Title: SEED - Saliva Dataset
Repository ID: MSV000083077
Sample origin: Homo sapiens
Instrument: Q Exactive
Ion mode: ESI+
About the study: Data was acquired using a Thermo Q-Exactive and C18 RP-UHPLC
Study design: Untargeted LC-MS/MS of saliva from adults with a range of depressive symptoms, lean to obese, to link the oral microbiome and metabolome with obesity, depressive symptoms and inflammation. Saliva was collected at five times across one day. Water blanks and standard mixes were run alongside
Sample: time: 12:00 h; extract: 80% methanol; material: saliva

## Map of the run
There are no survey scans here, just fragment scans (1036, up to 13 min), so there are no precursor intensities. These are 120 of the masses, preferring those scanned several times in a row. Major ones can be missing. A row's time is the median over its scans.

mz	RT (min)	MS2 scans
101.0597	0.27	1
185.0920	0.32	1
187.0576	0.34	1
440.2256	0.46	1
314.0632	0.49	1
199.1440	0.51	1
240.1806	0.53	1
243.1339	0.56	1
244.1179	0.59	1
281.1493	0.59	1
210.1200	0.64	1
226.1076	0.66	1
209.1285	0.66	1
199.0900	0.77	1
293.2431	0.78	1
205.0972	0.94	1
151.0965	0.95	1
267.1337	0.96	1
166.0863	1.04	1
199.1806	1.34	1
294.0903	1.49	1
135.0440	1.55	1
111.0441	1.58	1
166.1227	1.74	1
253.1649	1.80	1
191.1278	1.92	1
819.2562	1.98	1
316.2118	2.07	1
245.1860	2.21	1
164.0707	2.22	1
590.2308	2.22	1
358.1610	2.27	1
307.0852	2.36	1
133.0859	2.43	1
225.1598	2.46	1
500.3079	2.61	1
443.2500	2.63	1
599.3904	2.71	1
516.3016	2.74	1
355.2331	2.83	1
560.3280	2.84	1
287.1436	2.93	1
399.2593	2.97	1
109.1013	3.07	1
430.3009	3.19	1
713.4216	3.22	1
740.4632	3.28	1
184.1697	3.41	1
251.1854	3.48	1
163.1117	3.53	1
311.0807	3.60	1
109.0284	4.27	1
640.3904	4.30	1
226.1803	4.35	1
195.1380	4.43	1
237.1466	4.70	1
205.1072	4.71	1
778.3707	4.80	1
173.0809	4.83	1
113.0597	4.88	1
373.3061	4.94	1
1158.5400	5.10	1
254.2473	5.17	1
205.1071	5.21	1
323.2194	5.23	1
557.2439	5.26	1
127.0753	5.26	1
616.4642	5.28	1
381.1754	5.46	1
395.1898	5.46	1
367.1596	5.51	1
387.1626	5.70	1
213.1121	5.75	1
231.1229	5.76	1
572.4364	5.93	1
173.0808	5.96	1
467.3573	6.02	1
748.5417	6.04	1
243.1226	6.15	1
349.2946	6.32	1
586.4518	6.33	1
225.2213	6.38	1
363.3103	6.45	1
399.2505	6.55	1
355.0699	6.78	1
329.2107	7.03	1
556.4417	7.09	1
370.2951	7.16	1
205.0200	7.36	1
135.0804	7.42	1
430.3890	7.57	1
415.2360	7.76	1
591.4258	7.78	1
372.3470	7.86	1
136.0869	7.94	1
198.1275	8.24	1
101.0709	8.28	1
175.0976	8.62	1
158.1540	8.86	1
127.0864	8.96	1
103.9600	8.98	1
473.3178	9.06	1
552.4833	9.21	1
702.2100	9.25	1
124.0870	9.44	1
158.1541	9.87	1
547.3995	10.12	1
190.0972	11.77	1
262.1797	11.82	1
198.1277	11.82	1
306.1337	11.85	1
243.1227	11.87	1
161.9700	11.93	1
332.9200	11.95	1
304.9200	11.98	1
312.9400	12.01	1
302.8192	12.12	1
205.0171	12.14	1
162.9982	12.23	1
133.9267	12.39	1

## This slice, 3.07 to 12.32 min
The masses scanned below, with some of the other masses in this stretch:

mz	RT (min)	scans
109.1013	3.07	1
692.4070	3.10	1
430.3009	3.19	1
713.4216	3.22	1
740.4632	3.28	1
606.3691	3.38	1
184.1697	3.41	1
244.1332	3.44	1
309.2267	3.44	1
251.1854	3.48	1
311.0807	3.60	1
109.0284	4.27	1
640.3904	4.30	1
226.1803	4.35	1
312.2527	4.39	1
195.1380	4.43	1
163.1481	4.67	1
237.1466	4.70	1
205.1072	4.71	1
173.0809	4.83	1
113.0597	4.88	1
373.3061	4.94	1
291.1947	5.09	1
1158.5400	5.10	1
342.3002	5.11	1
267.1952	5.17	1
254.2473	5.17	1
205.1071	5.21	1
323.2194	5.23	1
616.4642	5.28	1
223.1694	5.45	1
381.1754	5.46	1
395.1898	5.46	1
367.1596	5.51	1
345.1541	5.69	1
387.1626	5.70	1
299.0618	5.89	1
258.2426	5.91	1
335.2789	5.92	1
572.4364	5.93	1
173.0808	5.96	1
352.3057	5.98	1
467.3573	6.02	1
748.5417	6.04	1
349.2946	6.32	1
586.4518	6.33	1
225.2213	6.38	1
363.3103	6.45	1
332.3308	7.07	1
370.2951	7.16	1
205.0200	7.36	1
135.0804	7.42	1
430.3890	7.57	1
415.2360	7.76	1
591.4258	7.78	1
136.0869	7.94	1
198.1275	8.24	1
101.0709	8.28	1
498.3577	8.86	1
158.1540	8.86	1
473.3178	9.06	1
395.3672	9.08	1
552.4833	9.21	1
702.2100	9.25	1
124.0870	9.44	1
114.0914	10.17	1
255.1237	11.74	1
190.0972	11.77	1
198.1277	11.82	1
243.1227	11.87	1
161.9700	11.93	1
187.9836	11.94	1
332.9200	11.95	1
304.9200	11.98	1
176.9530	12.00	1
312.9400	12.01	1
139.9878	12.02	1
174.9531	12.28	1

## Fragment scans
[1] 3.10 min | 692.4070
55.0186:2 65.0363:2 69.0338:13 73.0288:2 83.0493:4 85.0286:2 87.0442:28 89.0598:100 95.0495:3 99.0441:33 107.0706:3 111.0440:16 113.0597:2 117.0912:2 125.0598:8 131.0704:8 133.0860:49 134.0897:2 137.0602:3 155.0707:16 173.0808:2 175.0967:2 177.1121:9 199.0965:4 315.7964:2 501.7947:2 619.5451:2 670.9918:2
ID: Likely formula C30H58O16 ([M+NH4]+, ion C30H62NO16+).
Peaks:
  177.1121: C8H17O4+
  155.0707: C8H11O3+
  133.0860: C6H13O3+
  131.0704: C6H11O3+
  125.0598: C7H9O2+
  111.0440: C6H7O2+
  99.0441: C5H7O2+
  89.0598: C4H9O2+
  87.0442: C4H7O2+
  69.0338: C4H5O+

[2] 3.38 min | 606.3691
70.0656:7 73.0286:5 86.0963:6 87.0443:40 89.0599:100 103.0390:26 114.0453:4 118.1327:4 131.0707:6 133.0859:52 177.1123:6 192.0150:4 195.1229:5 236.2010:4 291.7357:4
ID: Ion formula C26H56NO14+; adduct and structure open.
Peaks:
  236.2010: C15H26NO+
  195.1229: C8H19O5+
  177.1123: C8H17O4+
  133.0859: C6H13O3+
  131.0707: C6H11O3+
  103.0390: C4H7O3+
  89.0599: C4H9O2+
  87.0443: C4H7O2+
  73.0286: C3H5O2+

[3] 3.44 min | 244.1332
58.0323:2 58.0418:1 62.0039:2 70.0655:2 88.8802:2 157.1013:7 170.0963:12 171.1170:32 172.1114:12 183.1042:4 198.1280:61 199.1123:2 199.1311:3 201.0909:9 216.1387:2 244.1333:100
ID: Likely formula C15H17NO2 ([M+H]+, ion C15H18NO2+).
Peaks:
  244.1333: precursor
  201.0909: C13H13O2+ (loss of C2H5N)
  198.1280: C14H16N+ (loss of CH2O2)
  172.1114: C12H14N+ (loss of C3H4O2)
  171.1170: C13H15+ (loss of C2H3NO2)
  170.0963: C12H12N+ (loss of C3H6O2)
  157.1013: C12H13+ (loss of C3H5NO2)

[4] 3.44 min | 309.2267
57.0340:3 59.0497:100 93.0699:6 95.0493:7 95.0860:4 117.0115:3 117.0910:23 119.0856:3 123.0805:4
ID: Likely formula C15H32O6 ([M+H]+, ion C15H33O6+). Likely class: Organooxygen compounds.
Peaks:
  123.0805: C8H11O+
  117.0910: C6H13O2+
  95.0493: C6H7O+
  93.0699: C7H9+
  59.0497: C3H7O+
Possible structures for C15H32O6 [M+H]+ (probability):
  PPG (5), CC(O)COC(C)COC(C)COC(C)COC(C)CO 28%
  CC(O)COCC(C)OC(C)COCC(C)OC(C)CO 8%
  CC(O)COC(C)COCC(C)OCC(C)OCC(C)O 4%
  OCCCOCCCOCCCOCCCOCCCO 3%
  not listed 57%

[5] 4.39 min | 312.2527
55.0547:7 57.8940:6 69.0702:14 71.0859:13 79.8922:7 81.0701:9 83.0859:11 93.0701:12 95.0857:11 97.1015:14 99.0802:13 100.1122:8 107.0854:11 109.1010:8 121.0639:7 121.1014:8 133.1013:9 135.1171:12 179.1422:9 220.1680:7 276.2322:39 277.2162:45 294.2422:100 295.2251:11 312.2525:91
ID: Ion formula C18H34NO3+; adduct and structure open.
Peaks:
  312.2525: precursor
  294.2422: C18H32NO2+ (loss of H2O)
  277.2162: C18H29O2+ (loss of H2O + NH3)
  276.2322: C18H30NO+ (loss of 2 H2O)
  179.1422: C12H19O+
  135.1171: C10H15+
  133.1013: C10H13+
  121.1014: C9H13+
  121.0639: C8H9O+
  109.1010: C8H13+
  107.0854: C8H11+
  100.1122: C6H14N+
  99.0802: C6H11O+
  97.1015: C7H13+
  95.0857: C7H11+
  93.0701: C7H9+
  83.0859: C6H11+
  81.0701: C6H9+
  71.0859: C5H11+
  69.0702: C5H9+
  55.0547: C4H7+

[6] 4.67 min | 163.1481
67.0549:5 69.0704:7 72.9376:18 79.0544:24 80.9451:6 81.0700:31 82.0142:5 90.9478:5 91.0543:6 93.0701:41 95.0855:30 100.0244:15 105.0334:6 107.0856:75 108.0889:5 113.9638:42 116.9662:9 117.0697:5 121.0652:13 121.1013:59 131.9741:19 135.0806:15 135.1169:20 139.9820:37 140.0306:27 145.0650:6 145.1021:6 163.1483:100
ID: Ion formula C12H19+; adduct and structure open.
Peaks:
  163.1483: precursor
  135.1169: C10H15+ (loss of C2H4)
  121.1013: C9H13+ (loss of C3H6)
  107.0856: C8H11+ (loss of C4H8)
  95.0855: C7H11+ (loss of C5H8)
  93.0701: C7H9+ (loss of C5H10)
  91.0543: C7H7+ (loss of C5H12)
  81.0700: C6H9+ (loss of C6H10)
  79.0544: C6H7+ (loss of C6H12)
  69.0704: C5H9+ (loss of C7H10)
  67.0549: C5H7+ (loss of C7H12)

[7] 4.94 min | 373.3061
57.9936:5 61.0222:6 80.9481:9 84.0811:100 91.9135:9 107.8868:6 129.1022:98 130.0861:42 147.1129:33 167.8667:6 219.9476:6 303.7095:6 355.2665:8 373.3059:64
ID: Likely formula C20H40N2O4 ([M+H]+, ion C20H41N2O4+). Likely class: Carboxylic acids and derivatives.
Peaks:
  373.3059: precursor
  147.1129: C6H15N2O2+
  130.0861: C6H12NO2+
  129.1022: C6H13N2O+
  84.0811: C5H10N+
Possible structures for C20H40N2O4 [M+H]+ (probability):
  3-hydroxytetradecanoyl lysine, CCCCCCCCCCCC(O)CC(=O)NC(CCCCN)C(=O)O (in silico) 12%
  not listed 88%

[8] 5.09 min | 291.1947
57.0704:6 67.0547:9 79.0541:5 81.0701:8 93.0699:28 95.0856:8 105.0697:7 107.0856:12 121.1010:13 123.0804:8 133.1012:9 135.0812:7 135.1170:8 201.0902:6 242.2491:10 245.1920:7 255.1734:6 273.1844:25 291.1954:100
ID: Ion formula C18H27O3+; adduct and structure open.
Peaks:
  291.1954: precursor
  273.1844: C18H25O2+ (loss of H2O)
  135.1170: C10H15+
  135.0812: C9H11O+
  133.1012: C10H13+
  123.0804: C8H11O+
  121.1010: C9H13+
  107.0856: C8H11+
  105.0697: C8H9+
  95.0856: C7H11+
  93.0699: C7H9+
  81.0701: C6H9+
  79.0541: C6H7+
  67.0547: C5H7+
  57.0704: C4H9+

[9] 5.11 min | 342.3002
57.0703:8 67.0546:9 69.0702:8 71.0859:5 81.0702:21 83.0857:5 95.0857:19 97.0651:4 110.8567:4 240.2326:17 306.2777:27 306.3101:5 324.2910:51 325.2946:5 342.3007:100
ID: Ion formula C20H40NO3+; adduct and structure open.
Peaks:
  342.3007: precursor
  324.2910: C20H38NO2+ (loss of H2O)
  240.2326: C15H30NO+
  97.0651: C6H9O+
  95.0857: C7H11+
  83.0857: C6H11+
  81.0702: C6H9+
  71.0859: C5H11+
  69.0702: C5H9+
  67.0546: C5H7+
  57.0703: C4H9+

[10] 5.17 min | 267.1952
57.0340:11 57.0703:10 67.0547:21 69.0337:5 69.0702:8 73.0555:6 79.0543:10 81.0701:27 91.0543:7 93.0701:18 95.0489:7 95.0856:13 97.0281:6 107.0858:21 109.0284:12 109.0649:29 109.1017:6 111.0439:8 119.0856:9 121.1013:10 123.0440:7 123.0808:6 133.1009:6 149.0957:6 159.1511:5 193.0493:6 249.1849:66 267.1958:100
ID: Ion formula C16H27O3+; adduct and structure open.
Peaks:
  267.1958: precursor
  249.1849: C16H25O2+ (loss of H2O)
  149.0957: C10H13O+
  133.1009: C10H13+
  123.0808: C8H11O+
  123.0440: C7H7O2+
  121.1013: C9H13+
  119.0856: C9H11+
  111.0439: C6H7O2+
  109.1017: C8H13+
  109.0649: C7H9O+
  109.0284: C6H5O2+
  107.0858: C8H11+
  97.0281: C5H5O2+
  95.0856: C7H11+
  95.0489: C6H7O+
  93.0701: C7H9+
  91.0543: C7H7+
  81.0701: C6H9+
  79.0543: C6H7+
  69.0702: C5H9+
  69.0337: C4H5O+
  67.0547: C5H7+
  57.0703: C4H9+
  57.0340: C3H5O+

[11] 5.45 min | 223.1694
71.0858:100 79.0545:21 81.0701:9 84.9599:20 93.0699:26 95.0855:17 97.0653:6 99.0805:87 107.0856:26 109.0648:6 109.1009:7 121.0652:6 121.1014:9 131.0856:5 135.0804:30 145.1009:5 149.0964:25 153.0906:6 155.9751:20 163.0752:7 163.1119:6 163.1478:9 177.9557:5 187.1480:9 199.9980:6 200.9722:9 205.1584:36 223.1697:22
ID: Ion formula C14H23O2+; adduct and structure open.
Peaks:
  223.1697: precursor
  205.1584: C14H21O+ (loss of H2O)
  187.1480: C14H19+ (loss of 2 H2O)
  163.1478: C12H19+ (loss of C2H4O2)
  163.1119: C11H15O+ (loss of C3H8O)
  153.0906: C9H13O2+ (loss of C5H10)
  149.0964: C10H13O+ (loss of C4H10O)
  145.1009: C11H13+
  135.0804: C9H11O+ (loss of C5H12O)
  121.1014: C9H13+
  121.0652: C8H9O+
  109.1009: C8H13+
  109.0648: C7H9O+
  107.0856: C8H11+
  99.0805: C6H11O+
  97.0653: C6H9O+
  95.0855: C7H11+
  93.0699: C7H9+
  81.0701: C6H9+
  79.0545: C6H7+
  71.0858: C5H11+

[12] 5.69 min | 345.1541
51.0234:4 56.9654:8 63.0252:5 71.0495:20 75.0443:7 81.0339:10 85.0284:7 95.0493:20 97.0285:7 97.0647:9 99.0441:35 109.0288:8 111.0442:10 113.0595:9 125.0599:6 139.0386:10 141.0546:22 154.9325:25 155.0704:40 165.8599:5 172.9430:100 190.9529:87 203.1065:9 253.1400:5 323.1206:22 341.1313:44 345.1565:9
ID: Ion formula C16H25O8+; adduct and structure open. This scan alone may not settle the call. Much of the strong signal is not assigned to this ion.

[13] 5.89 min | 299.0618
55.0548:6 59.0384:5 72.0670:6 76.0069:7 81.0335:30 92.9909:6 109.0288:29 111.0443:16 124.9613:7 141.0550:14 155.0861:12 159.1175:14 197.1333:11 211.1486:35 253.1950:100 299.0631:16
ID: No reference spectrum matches. Formula: undetermined. Fragments with one fitting formula: 81.0335 C5H5O+, 55.0548 C4H7+.

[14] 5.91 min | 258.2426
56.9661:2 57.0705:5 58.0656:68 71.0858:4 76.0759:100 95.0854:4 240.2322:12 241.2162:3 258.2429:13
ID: Likely formula C15H31NO2 ([M+H]+, ion C15H32NO2+). Likely class: Fatty Acyls.
Peaks:
  258.2429: precursor
  240.2322: C15H30NO+ (loss of H2O)
  76.0759: C3H10NO+
  58.0656: C3H8N+
  57.0705: C4H9+

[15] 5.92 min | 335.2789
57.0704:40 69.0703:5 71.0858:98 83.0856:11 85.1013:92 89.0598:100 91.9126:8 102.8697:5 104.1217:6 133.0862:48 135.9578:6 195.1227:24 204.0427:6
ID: Ion formula C18H39O5+; adduct and structure open. Likely class: Organooxygen compounds.
Peaks:
  195.1227: C8H19O5+
  85.1013: C6H13+
  83.0856: C6H11+
  71.0858: C5H11+
  69.0703: C5H9+
  57.0704: C4H9+

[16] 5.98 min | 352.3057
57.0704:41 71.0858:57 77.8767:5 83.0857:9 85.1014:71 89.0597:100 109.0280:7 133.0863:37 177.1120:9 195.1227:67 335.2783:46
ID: Tentatively 2-[2-[2-(2-decoxyethoxy)ethoxy]ethoxy]ethanol, CCCCCCCCCCOCCOCCOCCOCCO or a related isomer (C18H38O5, [M+NH4]+). Likely class: Organooxygen compounds.
Peaks:
  335.2783: C18H39O5+ (loss of NH3)
  195.1227: C8H19O5+
  85.1014: C6H13+
  83.0857: C6H11+
  71.0858: C5H11+
  57.0704: C4H9+

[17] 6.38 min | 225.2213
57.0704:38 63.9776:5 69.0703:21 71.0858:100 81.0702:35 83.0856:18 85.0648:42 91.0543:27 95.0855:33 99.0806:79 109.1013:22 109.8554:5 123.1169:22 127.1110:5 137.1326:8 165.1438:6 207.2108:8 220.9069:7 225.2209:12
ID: Ion formula C15H29O+; adduct and structure open.
Peaks:
  225.2209: precursor
  207.2108: C15H27+ (loss of H2O)
  137.1326: C10H17+ (loss of C5H12O)
  127.1110: C8H15O+ (loss of C7H14)
  123.1169: C9H15+
  109.1013: C8H13+
  99.0806: C6H11O+
  95.0855: C7H11+
  85.0648: C5H9O+
  83.0856: C6H11+
  81.0702: C6H9+
  71.0858: C5H11+
  69.0703: C5H9+
  57.0704: C4H9+

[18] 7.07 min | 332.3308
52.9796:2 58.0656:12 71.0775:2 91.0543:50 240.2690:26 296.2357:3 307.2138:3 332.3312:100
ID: Ion formula C23H42N+; adduct and structure open. Likely class: Benzene and substituted derivatives.
Peaks:
  332.3312: precursor
  240.2690: C16H34N+ (loss of C7H8)
  91.0543: C7H7+
  58.0656: C3H8N+

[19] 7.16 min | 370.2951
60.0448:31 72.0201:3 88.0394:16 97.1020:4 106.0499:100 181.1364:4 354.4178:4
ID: Ion formula C21H40NO4+; adduct and structure open. Likely class: Carboxylic acids and derivatives.
Peaks:
  106.0499: C3H8NO3+
  88.0394: C3H6NO2+
  60.0448: C2H6NO+

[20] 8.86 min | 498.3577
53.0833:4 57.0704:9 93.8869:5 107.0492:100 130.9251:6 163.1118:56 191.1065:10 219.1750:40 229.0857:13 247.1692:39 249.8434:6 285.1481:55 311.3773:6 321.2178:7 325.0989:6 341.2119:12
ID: Ion formula C31H48NO4+; adduct and structure open.
Peaks:
  341.2119: C22H29O3+
  285.1481: C18H21O3+
  247.1692: C16H23O2+
  229.0857: C14H13O3+
  219.1750: C15H23O+
  191.1065: C12H15O2+
  163.1118: C11H15O+
  107.0492: C7H7O+
  57.0704: C4H9+

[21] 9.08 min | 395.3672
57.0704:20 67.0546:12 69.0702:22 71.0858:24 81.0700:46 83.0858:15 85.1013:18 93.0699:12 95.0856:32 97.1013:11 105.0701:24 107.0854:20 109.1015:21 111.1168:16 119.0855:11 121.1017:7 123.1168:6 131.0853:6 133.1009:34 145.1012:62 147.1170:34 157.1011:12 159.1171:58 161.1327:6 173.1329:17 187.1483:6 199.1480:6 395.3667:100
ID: Ion formula C29H47+; adduct and structure open. Likely class: Steroids and steroid derivatives.
Peaks:
  395.3667: precursor
  199.1480: C15H19+
  187.1483: C14H19+
  173.1329: C13H17+
  161.1327: C12H17+
  159.1171: C12H15+
  157.1011: C12H13+
  147.1170: C11H15+
  145.1012: C11H13+
  133.1009: C10H13+
  131.0853: C10H11+
  123.1168: C9H15+
  121.1017: C9H13+
  119.0855: C9H11+
  111.1168: C8H15+
  109.1015: C8H13+
  107.0854: C8H11+
  105.0701: C8H9+
  97.1013: C7H13+
  95.0856: C7H11+
  93.0699: C7H9+
  85.1013: C6H13+
  83.0858: C6H11+
  81.0700: C6H9+
  71.0858: C5H11+
  69.0702: C5H9+
  67.0546: C5H7+
  57.0704: C4H9+

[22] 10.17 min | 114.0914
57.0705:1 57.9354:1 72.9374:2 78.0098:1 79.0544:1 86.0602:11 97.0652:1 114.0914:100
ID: Likely formula C6H11NO ([M+H]+, ion C6H12NO+).
Peaks:
  114.0914: precursor
  97.0652: C6H9O+ (loss of NH3)
  86.0602: C4H8NO+ (loss of C2H4)
  79.0544: C6H7+ (loss of H2O + NH3)
  57.0705: C4H9+ (loss of C2H3NO)
Possible structures for C6H11NO [M+H]+ (probability):
  1-Ethyl-2-pyrrolidinone, CCN1CCCC1=O 21%
  ethyl 2-methylprop-2-enimidate, C=C(C)C(=N)OCC 3%
  not listed 76%

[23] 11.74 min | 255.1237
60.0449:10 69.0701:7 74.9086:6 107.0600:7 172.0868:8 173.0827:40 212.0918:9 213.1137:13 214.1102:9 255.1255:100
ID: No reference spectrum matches. Tentative formulas, best first: C14H15N4O+ 0.89. If right, neutral C14H14N4O, [M+H]+. If C14H15N4O+: assigned product ions: 213.1137 C12H13N4+, 173.0827 C9H9N4+, 172.0868 C10H10N3+, 107.0600 C6H7N2+, 69.0701 C5H9+, 60.0449 C2H6NO+. Neutral losses: C2H2O to 213.1137.

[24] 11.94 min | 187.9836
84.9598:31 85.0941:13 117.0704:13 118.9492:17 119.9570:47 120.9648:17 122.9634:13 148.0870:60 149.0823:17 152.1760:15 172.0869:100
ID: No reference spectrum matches. Formula: undetermined.

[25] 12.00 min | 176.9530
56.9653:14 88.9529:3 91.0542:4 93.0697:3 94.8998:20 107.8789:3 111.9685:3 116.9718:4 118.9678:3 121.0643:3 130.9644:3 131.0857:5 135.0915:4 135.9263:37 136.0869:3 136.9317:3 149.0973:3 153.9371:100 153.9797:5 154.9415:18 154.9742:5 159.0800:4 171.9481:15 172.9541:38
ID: Likely inorganic or metal-containing ion.

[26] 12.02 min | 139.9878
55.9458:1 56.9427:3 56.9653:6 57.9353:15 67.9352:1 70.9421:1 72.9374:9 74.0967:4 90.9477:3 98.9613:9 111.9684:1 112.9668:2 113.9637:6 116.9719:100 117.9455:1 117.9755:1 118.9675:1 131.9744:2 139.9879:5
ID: Likely inorganic or metal-containing ion. This scan alone may not settle the call.

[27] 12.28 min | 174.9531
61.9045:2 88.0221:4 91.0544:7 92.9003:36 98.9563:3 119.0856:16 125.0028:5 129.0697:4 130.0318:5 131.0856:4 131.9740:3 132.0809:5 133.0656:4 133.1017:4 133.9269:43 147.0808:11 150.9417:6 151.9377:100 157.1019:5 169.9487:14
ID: Likely inorganic or metal-containing ion.

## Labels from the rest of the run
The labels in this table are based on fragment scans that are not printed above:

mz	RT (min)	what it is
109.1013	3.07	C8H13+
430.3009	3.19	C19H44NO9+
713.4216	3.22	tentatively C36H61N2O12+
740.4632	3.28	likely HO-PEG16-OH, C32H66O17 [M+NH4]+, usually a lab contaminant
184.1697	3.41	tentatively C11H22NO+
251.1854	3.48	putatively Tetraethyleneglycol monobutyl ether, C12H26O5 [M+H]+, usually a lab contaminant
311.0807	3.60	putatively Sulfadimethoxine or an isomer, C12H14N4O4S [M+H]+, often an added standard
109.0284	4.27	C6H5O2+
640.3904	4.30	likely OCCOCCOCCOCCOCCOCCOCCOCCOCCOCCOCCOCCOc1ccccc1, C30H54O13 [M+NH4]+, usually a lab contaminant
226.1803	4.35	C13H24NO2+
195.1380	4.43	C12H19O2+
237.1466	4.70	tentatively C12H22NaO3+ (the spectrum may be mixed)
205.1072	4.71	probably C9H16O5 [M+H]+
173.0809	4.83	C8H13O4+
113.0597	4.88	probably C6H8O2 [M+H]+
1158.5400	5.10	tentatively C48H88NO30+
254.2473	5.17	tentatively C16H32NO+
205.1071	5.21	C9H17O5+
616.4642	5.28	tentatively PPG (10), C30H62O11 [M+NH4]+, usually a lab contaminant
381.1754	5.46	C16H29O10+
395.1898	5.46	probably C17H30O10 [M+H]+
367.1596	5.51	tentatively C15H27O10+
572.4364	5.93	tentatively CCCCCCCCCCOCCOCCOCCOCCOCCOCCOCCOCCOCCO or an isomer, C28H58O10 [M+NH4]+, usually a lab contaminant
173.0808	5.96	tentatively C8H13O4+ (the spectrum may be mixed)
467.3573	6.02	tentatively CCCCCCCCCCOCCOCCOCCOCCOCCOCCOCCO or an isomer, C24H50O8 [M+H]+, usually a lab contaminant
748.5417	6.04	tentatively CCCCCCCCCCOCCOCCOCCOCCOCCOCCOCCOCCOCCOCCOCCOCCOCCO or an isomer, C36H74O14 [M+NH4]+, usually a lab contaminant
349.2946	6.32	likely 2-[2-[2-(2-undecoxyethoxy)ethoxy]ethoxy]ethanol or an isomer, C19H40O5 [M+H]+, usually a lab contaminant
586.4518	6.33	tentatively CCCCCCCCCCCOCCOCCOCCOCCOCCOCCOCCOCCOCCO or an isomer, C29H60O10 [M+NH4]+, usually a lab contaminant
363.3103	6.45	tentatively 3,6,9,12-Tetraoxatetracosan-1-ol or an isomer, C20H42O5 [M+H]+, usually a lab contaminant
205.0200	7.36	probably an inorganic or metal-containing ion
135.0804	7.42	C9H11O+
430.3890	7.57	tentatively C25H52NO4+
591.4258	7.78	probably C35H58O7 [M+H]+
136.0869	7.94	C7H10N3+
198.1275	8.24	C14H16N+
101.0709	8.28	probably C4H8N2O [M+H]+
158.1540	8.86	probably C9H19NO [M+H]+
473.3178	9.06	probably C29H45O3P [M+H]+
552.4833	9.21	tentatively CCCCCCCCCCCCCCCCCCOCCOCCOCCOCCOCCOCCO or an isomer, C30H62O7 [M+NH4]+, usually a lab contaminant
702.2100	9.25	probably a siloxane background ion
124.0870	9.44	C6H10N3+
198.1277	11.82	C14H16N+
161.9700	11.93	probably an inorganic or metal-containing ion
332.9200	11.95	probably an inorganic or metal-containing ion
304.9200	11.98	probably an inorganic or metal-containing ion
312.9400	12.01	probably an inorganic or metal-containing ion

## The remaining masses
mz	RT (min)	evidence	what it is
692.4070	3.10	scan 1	probably C30H58O16 [M+NH4]+, in a PEG-type series, so probably a contaminant
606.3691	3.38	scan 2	C26H56NO14+
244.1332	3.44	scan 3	probably C15H17NO2 [M+H]+
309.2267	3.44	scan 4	probably C15H32O6 [M+H]+
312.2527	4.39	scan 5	C18H34NO3+
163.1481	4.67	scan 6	C12H19+
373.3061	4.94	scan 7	probably C20H40N2O4 [M+H]+
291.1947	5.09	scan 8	C18H27O3+
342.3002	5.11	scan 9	C20H40NO3+
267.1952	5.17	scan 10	C16H27O3+
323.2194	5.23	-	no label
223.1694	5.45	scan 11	C14H23O2+
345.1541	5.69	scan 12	probably C16H25O8+ (the spectrum may be mixed)
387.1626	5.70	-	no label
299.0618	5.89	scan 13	no label
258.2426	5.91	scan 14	probably C15H31NO2 [M+H]+
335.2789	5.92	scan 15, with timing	probably [M+H]+ of the molecule that gives 352.3057 (C18H38O5), usually a lab contaminant
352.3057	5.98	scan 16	tentatively 2-[2-[2-(2-decoxyethoxy)ethoxy]ethoxy]ethanol or an isomer, C18H38O5 [M+NH4]+, usually a lab contaminant
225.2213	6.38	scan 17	C15H29O+
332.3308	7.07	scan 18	C23H42N+
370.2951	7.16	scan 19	C21H40NO4+
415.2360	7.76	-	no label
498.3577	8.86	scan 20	C31H48NO4+
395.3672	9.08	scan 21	C29H47+
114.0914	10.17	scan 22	probably C6H11NO [M+H]+
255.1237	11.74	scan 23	no label
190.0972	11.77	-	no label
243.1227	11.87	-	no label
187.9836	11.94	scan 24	no label
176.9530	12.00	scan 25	probably an inorganic or metal-containing ion
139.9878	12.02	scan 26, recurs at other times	probably an inorganic or metal-containing ion (perhaps background, or a peak's tail)
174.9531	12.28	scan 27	probably an inorganic or metal-containing ion

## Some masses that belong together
- At 5.98 min, 2 masses probably come from one molecule, tentatively 2-[2-[2-(2-decoxyethoxy)ethoxy]ethoxy]ethanol or an isomer (C18H38O5), usually a lab contaminant: 352.3057 [M+NH4]+ and 335.2789 [M+H]+.